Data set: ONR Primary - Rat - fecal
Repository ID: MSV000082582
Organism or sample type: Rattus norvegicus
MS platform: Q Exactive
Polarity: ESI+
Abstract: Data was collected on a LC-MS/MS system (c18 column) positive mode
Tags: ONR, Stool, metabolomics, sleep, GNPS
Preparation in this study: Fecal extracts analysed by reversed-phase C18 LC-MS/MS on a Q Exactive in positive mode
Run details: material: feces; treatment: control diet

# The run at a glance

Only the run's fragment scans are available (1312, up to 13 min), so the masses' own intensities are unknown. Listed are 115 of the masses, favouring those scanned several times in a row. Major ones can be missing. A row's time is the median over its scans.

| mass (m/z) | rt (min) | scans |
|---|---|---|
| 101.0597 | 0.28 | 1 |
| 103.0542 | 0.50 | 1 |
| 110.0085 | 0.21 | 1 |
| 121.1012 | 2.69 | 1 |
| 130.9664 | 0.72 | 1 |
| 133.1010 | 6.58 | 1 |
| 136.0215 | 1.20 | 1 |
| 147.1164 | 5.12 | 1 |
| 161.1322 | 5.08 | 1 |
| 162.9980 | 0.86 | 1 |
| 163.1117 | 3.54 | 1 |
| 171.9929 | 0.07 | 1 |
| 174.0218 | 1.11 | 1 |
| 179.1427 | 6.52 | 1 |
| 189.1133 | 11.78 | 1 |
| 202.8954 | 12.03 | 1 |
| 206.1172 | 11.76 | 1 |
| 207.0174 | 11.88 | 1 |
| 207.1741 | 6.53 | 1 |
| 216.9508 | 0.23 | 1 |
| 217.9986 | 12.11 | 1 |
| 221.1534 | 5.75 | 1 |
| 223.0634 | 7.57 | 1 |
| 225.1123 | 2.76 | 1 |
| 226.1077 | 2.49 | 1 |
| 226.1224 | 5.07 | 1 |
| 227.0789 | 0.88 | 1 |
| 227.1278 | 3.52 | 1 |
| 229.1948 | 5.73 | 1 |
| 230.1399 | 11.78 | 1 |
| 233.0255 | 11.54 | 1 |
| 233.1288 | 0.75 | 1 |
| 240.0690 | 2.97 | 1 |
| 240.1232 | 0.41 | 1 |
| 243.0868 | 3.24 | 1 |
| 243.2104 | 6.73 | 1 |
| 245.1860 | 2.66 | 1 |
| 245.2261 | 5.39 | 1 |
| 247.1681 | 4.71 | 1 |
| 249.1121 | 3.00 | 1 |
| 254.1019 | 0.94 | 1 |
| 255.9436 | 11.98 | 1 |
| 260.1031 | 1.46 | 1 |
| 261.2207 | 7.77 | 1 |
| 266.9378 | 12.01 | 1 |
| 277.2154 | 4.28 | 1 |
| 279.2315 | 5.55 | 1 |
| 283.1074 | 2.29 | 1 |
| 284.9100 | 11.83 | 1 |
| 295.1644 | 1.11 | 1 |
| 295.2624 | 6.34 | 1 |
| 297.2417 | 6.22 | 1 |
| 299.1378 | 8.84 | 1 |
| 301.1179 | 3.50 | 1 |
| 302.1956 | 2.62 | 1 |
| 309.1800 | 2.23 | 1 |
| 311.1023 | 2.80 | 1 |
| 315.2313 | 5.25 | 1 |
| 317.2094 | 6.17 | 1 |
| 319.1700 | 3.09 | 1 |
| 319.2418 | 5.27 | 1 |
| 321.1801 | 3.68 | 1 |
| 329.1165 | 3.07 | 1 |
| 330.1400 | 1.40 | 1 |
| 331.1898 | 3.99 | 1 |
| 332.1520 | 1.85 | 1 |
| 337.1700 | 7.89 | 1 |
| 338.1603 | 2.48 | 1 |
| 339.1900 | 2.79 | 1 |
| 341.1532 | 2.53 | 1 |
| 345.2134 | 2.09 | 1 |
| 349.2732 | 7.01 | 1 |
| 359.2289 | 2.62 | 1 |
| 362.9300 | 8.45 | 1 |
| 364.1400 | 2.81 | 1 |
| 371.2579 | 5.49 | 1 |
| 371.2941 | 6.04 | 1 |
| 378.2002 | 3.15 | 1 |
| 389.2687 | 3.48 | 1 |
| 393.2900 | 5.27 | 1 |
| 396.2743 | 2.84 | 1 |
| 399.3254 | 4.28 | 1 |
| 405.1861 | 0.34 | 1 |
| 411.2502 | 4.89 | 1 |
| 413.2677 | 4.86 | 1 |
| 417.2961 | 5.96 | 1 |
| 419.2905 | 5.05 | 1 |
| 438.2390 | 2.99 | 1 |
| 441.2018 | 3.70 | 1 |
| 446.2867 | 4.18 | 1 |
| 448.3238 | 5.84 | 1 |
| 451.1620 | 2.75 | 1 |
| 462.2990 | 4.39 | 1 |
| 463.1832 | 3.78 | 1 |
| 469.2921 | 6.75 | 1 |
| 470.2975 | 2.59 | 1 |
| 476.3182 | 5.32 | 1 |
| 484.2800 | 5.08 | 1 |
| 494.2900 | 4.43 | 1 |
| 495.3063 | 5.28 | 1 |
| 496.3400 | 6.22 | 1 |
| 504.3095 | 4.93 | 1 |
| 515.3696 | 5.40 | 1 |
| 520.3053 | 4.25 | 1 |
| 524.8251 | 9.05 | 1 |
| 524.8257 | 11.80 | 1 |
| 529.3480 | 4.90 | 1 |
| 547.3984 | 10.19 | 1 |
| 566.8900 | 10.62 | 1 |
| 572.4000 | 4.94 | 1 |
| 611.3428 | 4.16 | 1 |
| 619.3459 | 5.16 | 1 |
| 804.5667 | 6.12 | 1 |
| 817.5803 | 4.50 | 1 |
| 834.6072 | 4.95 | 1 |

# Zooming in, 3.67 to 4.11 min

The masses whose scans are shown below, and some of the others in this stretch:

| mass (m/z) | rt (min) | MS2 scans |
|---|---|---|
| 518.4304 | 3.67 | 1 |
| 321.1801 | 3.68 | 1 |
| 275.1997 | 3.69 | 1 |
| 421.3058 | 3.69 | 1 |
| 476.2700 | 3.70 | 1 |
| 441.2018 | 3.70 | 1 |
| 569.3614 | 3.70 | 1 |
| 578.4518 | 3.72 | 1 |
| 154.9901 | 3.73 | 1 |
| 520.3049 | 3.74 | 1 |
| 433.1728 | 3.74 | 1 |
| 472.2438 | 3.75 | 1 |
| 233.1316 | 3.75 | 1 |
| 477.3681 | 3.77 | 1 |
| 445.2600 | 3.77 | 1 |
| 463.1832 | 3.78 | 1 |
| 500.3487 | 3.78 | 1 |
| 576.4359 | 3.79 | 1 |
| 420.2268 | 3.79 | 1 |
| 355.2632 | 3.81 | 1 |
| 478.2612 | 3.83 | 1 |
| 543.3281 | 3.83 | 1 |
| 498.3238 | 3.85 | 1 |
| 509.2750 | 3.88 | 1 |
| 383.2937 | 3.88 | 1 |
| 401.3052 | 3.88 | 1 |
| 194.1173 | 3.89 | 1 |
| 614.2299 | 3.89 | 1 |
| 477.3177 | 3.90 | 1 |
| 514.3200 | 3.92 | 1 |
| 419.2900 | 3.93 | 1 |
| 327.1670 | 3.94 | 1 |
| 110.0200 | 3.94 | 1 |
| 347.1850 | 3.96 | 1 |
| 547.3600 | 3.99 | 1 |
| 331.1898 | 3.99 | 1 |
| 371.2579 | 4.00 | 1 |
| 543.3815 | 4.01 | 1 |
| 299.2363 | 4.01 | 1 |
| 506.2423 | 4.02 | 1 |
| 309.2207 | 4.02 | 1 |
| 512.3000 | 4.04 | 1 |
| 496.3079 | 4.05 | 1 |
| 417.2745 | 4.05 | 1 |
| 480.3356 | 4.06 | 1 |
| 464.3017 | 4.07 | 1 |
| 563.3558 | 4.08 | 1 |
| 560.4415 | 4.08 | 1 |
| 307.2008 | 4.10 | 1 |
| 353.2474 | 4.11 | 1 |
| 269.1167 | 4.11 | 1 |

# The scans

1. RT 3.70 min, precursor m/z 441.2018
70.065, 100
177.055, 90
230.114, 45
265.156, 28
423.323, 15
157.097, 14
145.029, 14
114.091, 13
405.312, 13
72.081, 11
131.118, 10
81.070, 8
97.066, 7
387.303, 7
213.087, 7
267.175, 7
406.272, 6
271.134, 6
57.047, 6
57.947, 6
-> [M+H]+ of C24H28N2O6; probably Diferuloyl putrescine, COc1cc(C=CC(=O)NCCCCNC(=O)C=Cc2ccc(O)c(OC)c2)ccc1O or a near isomer. Estimated probability 0.71.
Structure candidates for C24H28N2O6 [M+H]+, most likely first: Diferuloyl putrescine, COc1cc(C=CC(=O)NCCCCNC(=O)C=Cc2ccc(O)c(OC)c2)ccc1O, p=0.44; COc1ccc(C=CC(=O)NCCCCNC(=O)C=Cc2ccc(OC)c(O)c2)cc1O, p=0.07; other, p=0.49
Peaks: 271.134: C17H19O3+; 267.175: C19H23O+; 265.156: C14H21N2O3+; 213.087: C9H13N2O4+; 177.055: C10H9O3+; 157.097: C7H13N2O2+; 145.029: C9H5O2+; 131.118: C6H15N2O+; 114.091: C6H12NO+; 97.066: C6H9O+; 81.070: C6H9+; 72.081: C4H10N+; 70.065: C4H8N+

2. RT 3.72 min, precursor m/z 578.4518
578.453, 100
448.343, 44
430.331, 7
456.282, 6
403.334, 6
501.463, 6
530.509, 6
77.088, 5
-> Tentatively CC(=O)NCCCCNCCCNC(=O)CCC(C)C1CCC2C3C(O)C(O)C4CC(O)CCC4(C)C3CCC12C (C33H59N3O5, [M+H]+). Estimated probability 0.65.
Structure candidates for C33H59N3O5 [M+H]+, most likely first: CC(=O)NCCCCNCCCNC(=O)CCC(C)C1CCC2C3C(O)C(O)C4CC(O)CCC4(C)C3CCC12C, p=0.65; other, p=0.35
Peaks: 578.453: C33H60N3O5+ precursor; 448.343: C27H46NO4+; 430.331: C27H44NO3+

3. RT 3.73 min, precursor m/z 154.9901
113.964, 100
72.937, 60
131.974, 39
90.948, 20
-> Likely inorganic or metal-containing ion. Estimated probability 0.80.

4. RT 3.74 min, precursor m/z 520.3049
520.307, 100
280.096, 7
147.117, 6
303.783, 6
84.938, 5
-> Tentative composition C27H47NNaO5S+. This ion alone may not settle the call.

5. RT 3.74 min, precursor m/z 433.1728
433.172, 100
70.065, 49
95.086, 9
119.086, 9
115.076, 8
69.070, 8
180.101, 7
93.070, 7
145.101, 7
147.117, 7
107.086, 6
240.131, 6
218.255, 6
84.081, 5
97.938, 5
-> Tentatively COc1cc(C=CC(=O)NCCCCNC(=O)C=Cc2ccc(O)cc2)ccc1O (C23H26N2O5, [M+Na]+). Estimated probability 0.65. Class: Cinnamic acids and derivatives. This ion alone may not settle the call.
Peaks: 433.172: C23H26N2NaO5+ precursor; 180.101: C10H14NO2+; 147.117: C11H15+; 145.101: C11H13+; 119.086: C9H11+; 115.076: C6H11O2+; 107.086: C8H11+; 95.086: C7H11+; 93.070: C7H9+; 84.081: C5H10N+; 70.065: C4H8N+; 69.070: C5H9+

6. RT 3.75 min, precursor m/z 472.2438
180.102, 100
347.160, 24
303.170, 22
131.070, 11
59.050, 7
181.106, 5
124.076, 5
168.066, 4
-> The ion is C25H34N3O6+. This scan alone may not settle the call. Estimated probability 0.93.
Peaks: 347.160: C18H23N2O5+; 303.170: C17H23N2O3+; 180.102: C10H14NO2+; 168.066: C8H10NO3+; 131.070: C6H11O3+; 124.076: C7H10NO+; 59.050: C3H7O+

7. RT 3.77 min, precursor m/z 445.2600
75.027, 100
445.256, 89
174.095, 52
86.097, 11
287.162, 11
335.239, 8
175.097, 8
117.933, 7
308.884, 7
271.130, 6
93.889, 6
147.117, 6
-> Small ions: 147.117 C11H15+, 86.097 C5H12N+.

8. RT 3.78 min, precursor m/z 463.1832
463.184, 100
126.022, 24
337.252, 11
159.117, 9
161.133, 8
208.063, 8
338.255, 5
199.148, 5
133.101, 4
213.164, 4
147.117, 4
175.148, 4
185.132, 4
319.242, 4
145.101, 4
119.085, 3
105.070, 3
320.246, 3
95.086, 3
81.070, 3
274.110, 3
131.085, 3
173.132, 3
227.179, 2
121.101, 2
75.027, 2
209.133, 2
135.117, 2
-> Comes out with scan 1, and together they fit one molecule, C24H28N2O6, as [M+H]+ there and [M+Na]+ here. Tentatively Diferuloyl putrescine, COc1cc(C=CC(=O)NCCCCNC(=O)C=Cc2ccc(O)c(OC)c2)ccc1O or a related isomer (C24H28N2O6, [M+Na]+). This ion alone may not settle the call. Estimated probability 0.61.
Peaks: 463.184: C24H28N2NaO6+ precursor; 274.110: C18H14N2O+•; 227.179: C17H23+; 213.164: C16H21+; 209.133: C16H17+; 208.063: C13H8N2O+•; 199.148: C15H19+; 185.132: C14H17+; 175.148: C13H19+; 173.132: C13H17+; 161.133: C12H17+; 159.117: C12H15+; 147.117: C11H15+; 145.101: C11H13+; 135.117: C10H15+; 133.101: C10H13+; 131.085: C10H11+; 121.101: C9H13+; 119.085: C9H11+; 105.070: C8H9+; 95.086: C7H11+; 81.070: C6H9+

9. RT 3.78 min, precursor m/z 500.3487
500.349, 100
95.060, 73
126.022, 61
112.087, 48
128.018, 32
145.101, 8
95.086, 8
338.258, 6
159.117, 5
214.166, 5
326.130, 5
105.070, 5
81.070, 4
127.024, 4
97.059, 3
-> Tentative composition C27H48NO7+. The selected precursor is its M+2 isotope peak.

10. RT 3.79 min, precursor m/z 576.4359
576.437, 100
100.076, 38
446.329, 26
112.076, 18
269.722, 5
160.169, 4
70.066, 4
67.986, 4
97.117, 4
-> Tentative formulas, best first: C33H58N3O5+ 0.30. Small ions: 112.076 C6H10NO+, 100.076 C5H10NO+, 70.066 C4H8N+.

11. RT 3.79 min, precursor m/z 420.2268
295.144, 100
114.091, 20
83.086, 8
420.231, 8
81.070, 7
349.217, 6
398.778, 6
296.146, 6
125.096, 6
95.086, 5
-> Tentative composition C25H30N3O3+. Estimated probability 0.71.
Peaks: 420.231: C25H30N3O3+ precursor; 349.217: C24H29O2+ loss of CHN3O; 295.144: C18H19N2O2+; 125.096: C8H13O+; 114.091: C6H12NO+; 95.086: C7H11+; 83.086: C6H11+; 81.070: C6H9+

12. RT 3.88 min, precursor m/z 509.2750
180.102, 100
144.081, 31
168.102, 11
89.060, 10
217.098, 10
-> Tentative formulas, best first: C28H37N4O5+ 0.15. Small ions: 144.081 C10H10N+, 89.060 C4H9O2+.

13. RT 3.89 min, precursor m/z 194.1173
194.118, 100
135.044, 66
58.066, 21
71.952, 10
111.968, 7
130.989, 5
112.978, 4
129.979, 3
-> Likely formula C11H16NO2 ([M]+, ion C11H16NO2+). Estimated probability 0.80.
Structure candidates for C11H16NO2 [M]+, most likely first: (4-carboxyphenyl)methyl-trimethylazanium, C[N+](C)(C)Cc1ccc(C(=O)O)cc1, p=0.48; (3-carboxyphenyl)methyl-trimethylazanium, C[N+](C)(C)Cc1cccc(C(=O)O)c1, p=0.03; other, p=0.49
Peaks: 194.118: C11H16NO2+ precursor; 135.044: C8H7O2+ loss of C3H9N; 58.066: C3H8N+

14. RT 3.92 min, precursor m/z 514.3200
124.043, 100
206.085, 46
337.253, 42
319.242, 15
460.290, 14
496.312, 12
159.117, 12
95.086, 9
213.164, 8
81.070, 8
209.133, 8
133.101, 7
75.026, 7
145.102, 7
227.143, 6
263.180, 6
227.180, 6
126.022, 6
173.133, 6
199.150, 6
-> Tentatively CC(CCC(=O)NCCS(C)(=O)=O)C1CCC2C3C(O)CC4CC(O)CCC4(C)C3CC(O)C12C or a related isomer (C27H47NO6S, [M+H]+). Estimated probability 0.51.
Structure candidates for C27H47NO6S [M+H]+, most likely first: CC(CCC(=O)NCCS(C)(=O)=O)C1CCC2C3C(O)CC4CC(O)CCC4(C)C3CC(O)C12C, p=0.25; CC(CCC(=O)NCCS(C)(=O)=O)C1CCC2C3C(O)C(O)C4CC(O)CCC4(C)C3CCC12C (in silico), p=0.06; other, p=0.69
Peaks: 460.290: C27H42NO3S+ loss of 3 H2O; 337.253: C24H33O+; 319.242: C24H31+; 263.180: C20H23+; 227.180: C17H23+; 227.143: C16H19O+; 213.164: C16H21+; 209.133: C16H17+; 206.085: C8H16NO3S+; 173.133: C13H17+; 159.117: C12H15+; 145.102: C11H13+; 133.101: C10H13+; 126.022: C2H8NO3S+; 124.043: C3H10NO2S+; 95.086: C7H11+; 81.070: C6H9+; 75.026: C3H7S+

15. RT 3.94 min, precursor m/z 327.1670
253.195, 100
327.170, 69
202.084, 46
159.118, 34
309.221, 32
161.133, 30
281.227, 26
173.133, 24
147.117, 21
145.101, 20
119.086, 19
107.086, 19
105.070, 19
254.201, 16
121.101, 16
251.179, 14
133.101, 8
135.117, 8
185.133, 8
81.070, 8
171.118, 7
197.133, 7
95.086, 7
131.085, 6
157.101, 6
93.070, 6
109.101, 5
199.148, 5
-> Tentative composition C17H24N2NaO3+. This scan alone may not settle the call. Estimated probability 0.78.
Peaks: 327.170: C17H24N2NaO3+ precursor; 202.084: C10H13NNaO2+; 199.148: C15H19+; 197.133: C15H17+; 185.133: C14H17+; 173.133: C13H17+; 171.118: C13H15+; 161.133: C12H17+; 159.118: C12H15+; 157.101: C12H13+; 147.117: C11H15+; 145.101: C11H13+; 135.117: C10H15+; 133.101: C10H13+; 131.085: C10H11+; 121.101: C9H13+; 119.086: C9H11+; 109.101: C8H13+; 107.086: C8H11+; 105.070: C8H9+; 95.086: C7H11+; 93.070: C7H9+; 81.070: C6H9+

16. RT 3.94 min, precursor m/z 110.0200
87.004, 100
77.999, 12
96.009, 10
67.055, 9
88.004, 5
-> Likely inorganic or metal-containing ion. This scan alone may not settle the call. Estimated probability 0.90.

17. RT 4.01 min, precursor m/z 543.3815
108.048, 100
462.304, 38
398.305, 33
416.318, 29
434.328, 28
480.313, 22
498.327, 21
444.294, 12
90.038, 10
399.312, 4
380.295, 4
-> Tentative composition C29H55N2O5S+. Estimated probability 0.67.
Peaks: 498.327: C27H48NO5S+ loss of C2H7N; 480.313: C27H46NO4S+; 462.304: C27H44NO3S+; 444.294: C27H42NO2S+; 399.312: C23H43O5+; 398.305: C26H40NO2+; 380.295: C26H38NO+; 108.048: C3H10NOS+; 90.038: C3H8NS+

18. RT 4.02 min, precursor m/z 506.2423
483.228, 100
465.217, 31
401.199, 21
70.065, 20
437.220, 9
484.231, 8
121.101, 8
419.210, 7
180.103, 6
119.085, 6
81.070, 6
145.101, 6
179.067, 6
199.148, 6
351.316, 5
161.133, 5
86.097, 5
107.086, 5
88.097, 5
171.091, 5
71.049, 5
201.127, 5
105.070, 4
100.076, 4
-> Small ions: 161.133 C12H17+, 145.101 C11H13+, 121.101 C9H13+, 119.085 C9H11+, 86.097 C5H12N+, 81.070 C6H9+, 70.065 C4H8N+. Often a marker: 70.065 (proline immonium); isomers are possible.

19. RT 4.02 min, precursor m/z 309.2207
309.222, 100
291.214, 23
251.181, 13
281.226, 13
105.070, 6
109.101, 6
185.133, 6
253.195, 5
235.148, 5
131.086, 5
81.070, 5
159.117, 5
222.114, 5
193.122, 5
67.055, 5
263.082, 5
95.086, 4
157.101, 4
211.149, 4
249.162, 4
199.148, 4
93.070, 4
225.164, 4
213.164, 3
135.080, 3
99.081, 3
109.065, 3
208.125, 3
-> Tentative composition C22H29O+. Estimated probability 0.55.
Peaks: 309.222: C22H29O+ precursor; 281.226: C21H29+ loss of CO; 253.195: C19H25+ loss of C3H4O; 251.181: C19H23+ loss of C3H6O; 235.148: C18H19+ loss of C4H10O; 225.164: C17H21+ loss of C5H8O; 213.164: C16H21+ loss of C6H8O; 211.149: C16H19+ loss of C6H10O; 208.125: C16H16+•; 199.148: C15H19+; 185.133: C14H17+; 159.117: C12H15+; 157.101: C12H13+; 135.080: C9H11O+; 131.086: C10H11+; 109.101: C8H13+; 109.065: C7H9O+; 105.070: C8H9+; 99.081: C6H11O+; 95.086: C7H11+; 93.070: C7H9+; 81.070: C6H9+; 67.055: C5H7+

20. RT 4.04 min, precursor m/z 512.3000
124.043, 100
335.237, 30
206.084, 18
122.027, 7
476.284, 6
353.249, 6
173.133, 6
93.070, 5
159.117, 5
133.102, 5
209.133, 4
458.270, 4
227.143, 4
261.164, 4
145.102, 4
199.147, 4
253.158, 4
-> Tentative composition C27H46NO6S+. Estimated probability 0.61.
Peaks: 476.284: C27H42NO4S+ loss of 2 H2O; 353.249: C24H33O2+; 335.237: C24H31O+; 261.164: C20H21+; 253.158: C18H21O+; 227.143: C16H19O+; 209.133: C16H17+; 206.084: C8H16NO3S+; 199.147: C15H19+; 173.133: C13H17+; 159.117: C12H15+; 145.102: C11H13+; 133.102: C10H13+; 124.043: C3H10NO2S+; 122.027: C3H8NO2S+; 93.070: C7H9+

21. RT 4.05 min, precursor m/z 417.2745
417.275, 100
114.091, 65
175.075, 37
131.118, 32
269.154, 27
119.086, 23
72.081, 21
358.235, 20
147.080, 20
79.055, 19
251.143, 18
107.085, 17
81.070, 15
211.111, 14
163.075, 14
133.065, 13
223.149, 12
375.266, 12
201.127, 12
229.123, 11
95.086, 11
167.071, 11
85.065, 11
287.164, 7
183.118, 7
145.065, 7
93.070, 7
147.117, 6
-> Tentative formulas, best first: C24H37N2O4+ 0.49. Small ions: 147.117 C11H15+, 119.086 C9H11+, 114.091 C6H12NO+, 107.085 C8H11+, 95.086 C7H11+, 93.070 C7H9+, 85.065 C5H9O+, 81.070 C6H9+, 79.055 C6H7+, 72.081 C4H10N+.

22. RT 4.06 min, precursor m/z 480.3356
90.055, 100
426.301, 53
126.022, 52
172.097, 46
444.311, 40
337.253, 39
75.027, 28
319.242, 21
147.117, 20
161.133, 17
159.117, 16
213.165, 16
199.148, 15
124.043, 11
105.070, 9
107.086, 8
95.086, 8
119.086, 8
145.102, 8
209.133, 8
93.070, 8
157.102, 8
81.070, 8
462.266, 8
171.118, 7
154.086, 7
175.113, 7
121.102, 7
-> Small ions: 172.097 C8H14NO3+, 161.133 C12H17+, 159.117 C12H15+, 157.102 C12H13+, 154.086 C8H12NO2+, 147.117 C11H15+, 145.102 C11H13+, 121.102 C9H13+, 119.086 C9H11+, 107.086 C8H11+, 105.070 C8H9+, 95.086 C7H11+, 93.070 C7H9+, 90.055 C3H8NO2+, 81.070 C6H9+.

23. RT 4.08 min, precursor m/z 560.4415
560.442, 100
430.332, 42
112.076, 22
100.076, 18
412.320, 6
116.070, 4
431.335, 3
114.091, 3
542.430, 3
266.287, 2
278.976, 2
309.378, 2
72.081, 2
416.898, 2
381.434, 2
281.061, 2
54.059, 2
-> Likely formula C33H57N3O4 ([M+H]+, ion C33H58N3O4+). Estimated probability 0.75.
Structure candidates for C33H57N3O4 [M+H]+, most likely first: CC(=O)NCCCCNCCCNC(=O)CC=C(C)C1CCC2C3C(O)CC4CC(O)CCC4(C)C3CCC12C (in silico), p=0.17; other, p=0.83
Peaks: 560.442: C33H58N3O4+ precursor; 542.430: C33H56N3O3+ loss of H2O; 430.332: C27H44NO3+; 412.320: C27H42NO2+; 116.070: C5H10NO2+; 114.091: C6H12NO+; 112.076: C6H10NO+; 100.076: C5H10NO+; 72.081: C4H10N+

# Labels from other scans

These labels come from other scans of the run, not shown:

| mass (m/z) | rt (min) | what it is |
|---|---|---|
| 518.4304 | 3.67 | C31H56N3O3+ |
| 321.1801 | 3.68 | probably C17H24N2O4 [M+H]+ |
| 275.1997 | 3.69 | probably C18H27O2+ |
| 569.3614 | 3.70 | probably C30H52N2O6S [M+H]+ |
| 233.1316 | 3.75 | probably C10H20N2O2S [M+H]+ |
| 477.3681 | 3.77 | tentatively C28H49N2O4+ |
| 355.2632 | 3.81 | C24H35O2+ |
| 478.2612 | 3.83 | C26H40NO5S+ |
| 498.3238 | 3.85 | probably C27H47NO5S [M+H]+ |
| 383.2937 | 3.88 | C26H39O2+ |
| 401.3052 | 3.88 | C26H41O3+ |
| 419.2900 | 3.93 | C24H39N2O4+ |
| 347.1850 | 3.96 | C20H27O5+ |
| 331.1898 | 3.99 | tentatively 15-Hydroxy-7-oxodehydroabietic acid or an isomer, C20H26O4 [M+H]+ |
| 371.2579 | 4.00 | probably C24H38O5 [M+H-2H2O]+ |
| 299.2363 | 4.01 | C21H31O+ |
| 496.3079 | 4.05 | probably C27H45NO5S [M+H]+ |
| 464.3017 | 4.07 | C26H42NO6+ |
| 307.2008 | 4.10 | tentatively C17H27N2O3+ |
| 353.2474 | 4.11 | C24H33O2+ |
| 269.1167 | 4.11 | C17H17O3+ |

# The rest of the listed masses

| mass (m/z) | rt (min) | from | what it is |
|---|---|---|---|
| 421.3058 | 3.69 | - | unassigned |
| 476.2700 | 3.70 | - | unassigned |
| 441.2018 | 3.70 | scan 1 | likely Diferuloyl putrescine or an isomer, C24H28N2O6 [M+H]+ |
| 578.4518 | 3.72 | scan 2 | tentatively CC(=O)NCCCCNCCCNC(=O)CCC(C)C1CCC2C3C(O)C(O)C4CC(O)CCC4(C)C3CCC12C, C33H59N3O5 [M+H]+ |
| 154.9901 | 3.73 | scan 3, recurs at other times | probably an inorganic or metal-containing ion (perhaps background, or a peak's tail) |
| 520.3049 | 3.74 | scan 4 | tentatively C27H47NNaO5S+ |
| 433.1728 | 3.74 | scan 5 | tentatively COc1cc(C=CC(=O)NCCCCNC(=O)C=Cc2ccc(O)cc2)ccc1O, C23H26N2O5 [M+Na]+ |
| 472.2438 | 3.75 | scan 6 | probably C25H34N3O6+ |
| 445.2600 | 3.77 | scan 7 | unassigned |
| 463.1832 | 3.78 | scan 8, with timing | probably [M+Na]+ of the molecule that gives 441.2018 (likely Diferuloyl putrescine or an isomer) |
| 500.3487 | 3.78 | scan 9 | perhaps an isotope peak of C27H48NO7+ |
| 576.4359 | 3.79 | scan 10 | unassigned |
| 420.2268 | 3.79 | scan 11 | tentatively C25H30N3O3+ |
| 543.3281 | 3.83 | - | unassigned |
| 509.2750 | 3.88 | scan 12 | unassigned |
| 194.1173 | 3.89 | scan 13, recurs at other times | probably C11H16NO2 [M]+ (perhaps background, or a peak's tail) |
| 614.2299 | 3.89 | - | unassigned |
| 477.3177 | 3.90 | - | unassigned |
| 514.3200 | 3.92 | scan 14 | tentatively CC(CCC(=O)NCCS(C)(=O)=O)C1CCC2C3C(O)CC4CC(O)CCC4(C)C3CC(O)C12C or an isomer, C27H47NO6S [M+H]+ |
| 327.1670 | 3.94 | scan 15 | tentatively C17H24N2NaO3+ |
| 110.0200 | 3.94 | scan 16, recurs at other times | probably an inorganic or metal-containing ion (perhaps background, or a peak's tail) |
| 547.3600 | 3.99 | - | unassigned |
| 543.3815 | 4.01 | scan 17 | tentatively C29H55N2O5S+ |
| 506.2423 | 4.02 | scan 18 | unassigned |
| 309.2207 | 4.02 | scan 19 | tentatively C22H29O+ |
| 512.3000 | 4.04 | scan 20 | tentatively C27H46NO6S+ |
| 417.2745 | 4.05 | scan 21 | unassigned |
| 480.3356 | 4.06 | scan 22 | unassigned |
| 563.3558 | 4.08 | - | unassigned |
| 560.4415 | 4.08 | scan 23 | probably C33H57N3O4 [M+H]+ |

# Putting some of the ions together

- At 3.70 min, 2 masses probably come from one molecule, likely Diferuloyl putrescine or an isomer (C24H28N2O6): 441.2018 [M+H]+ and 463.1832 [M+Na]+.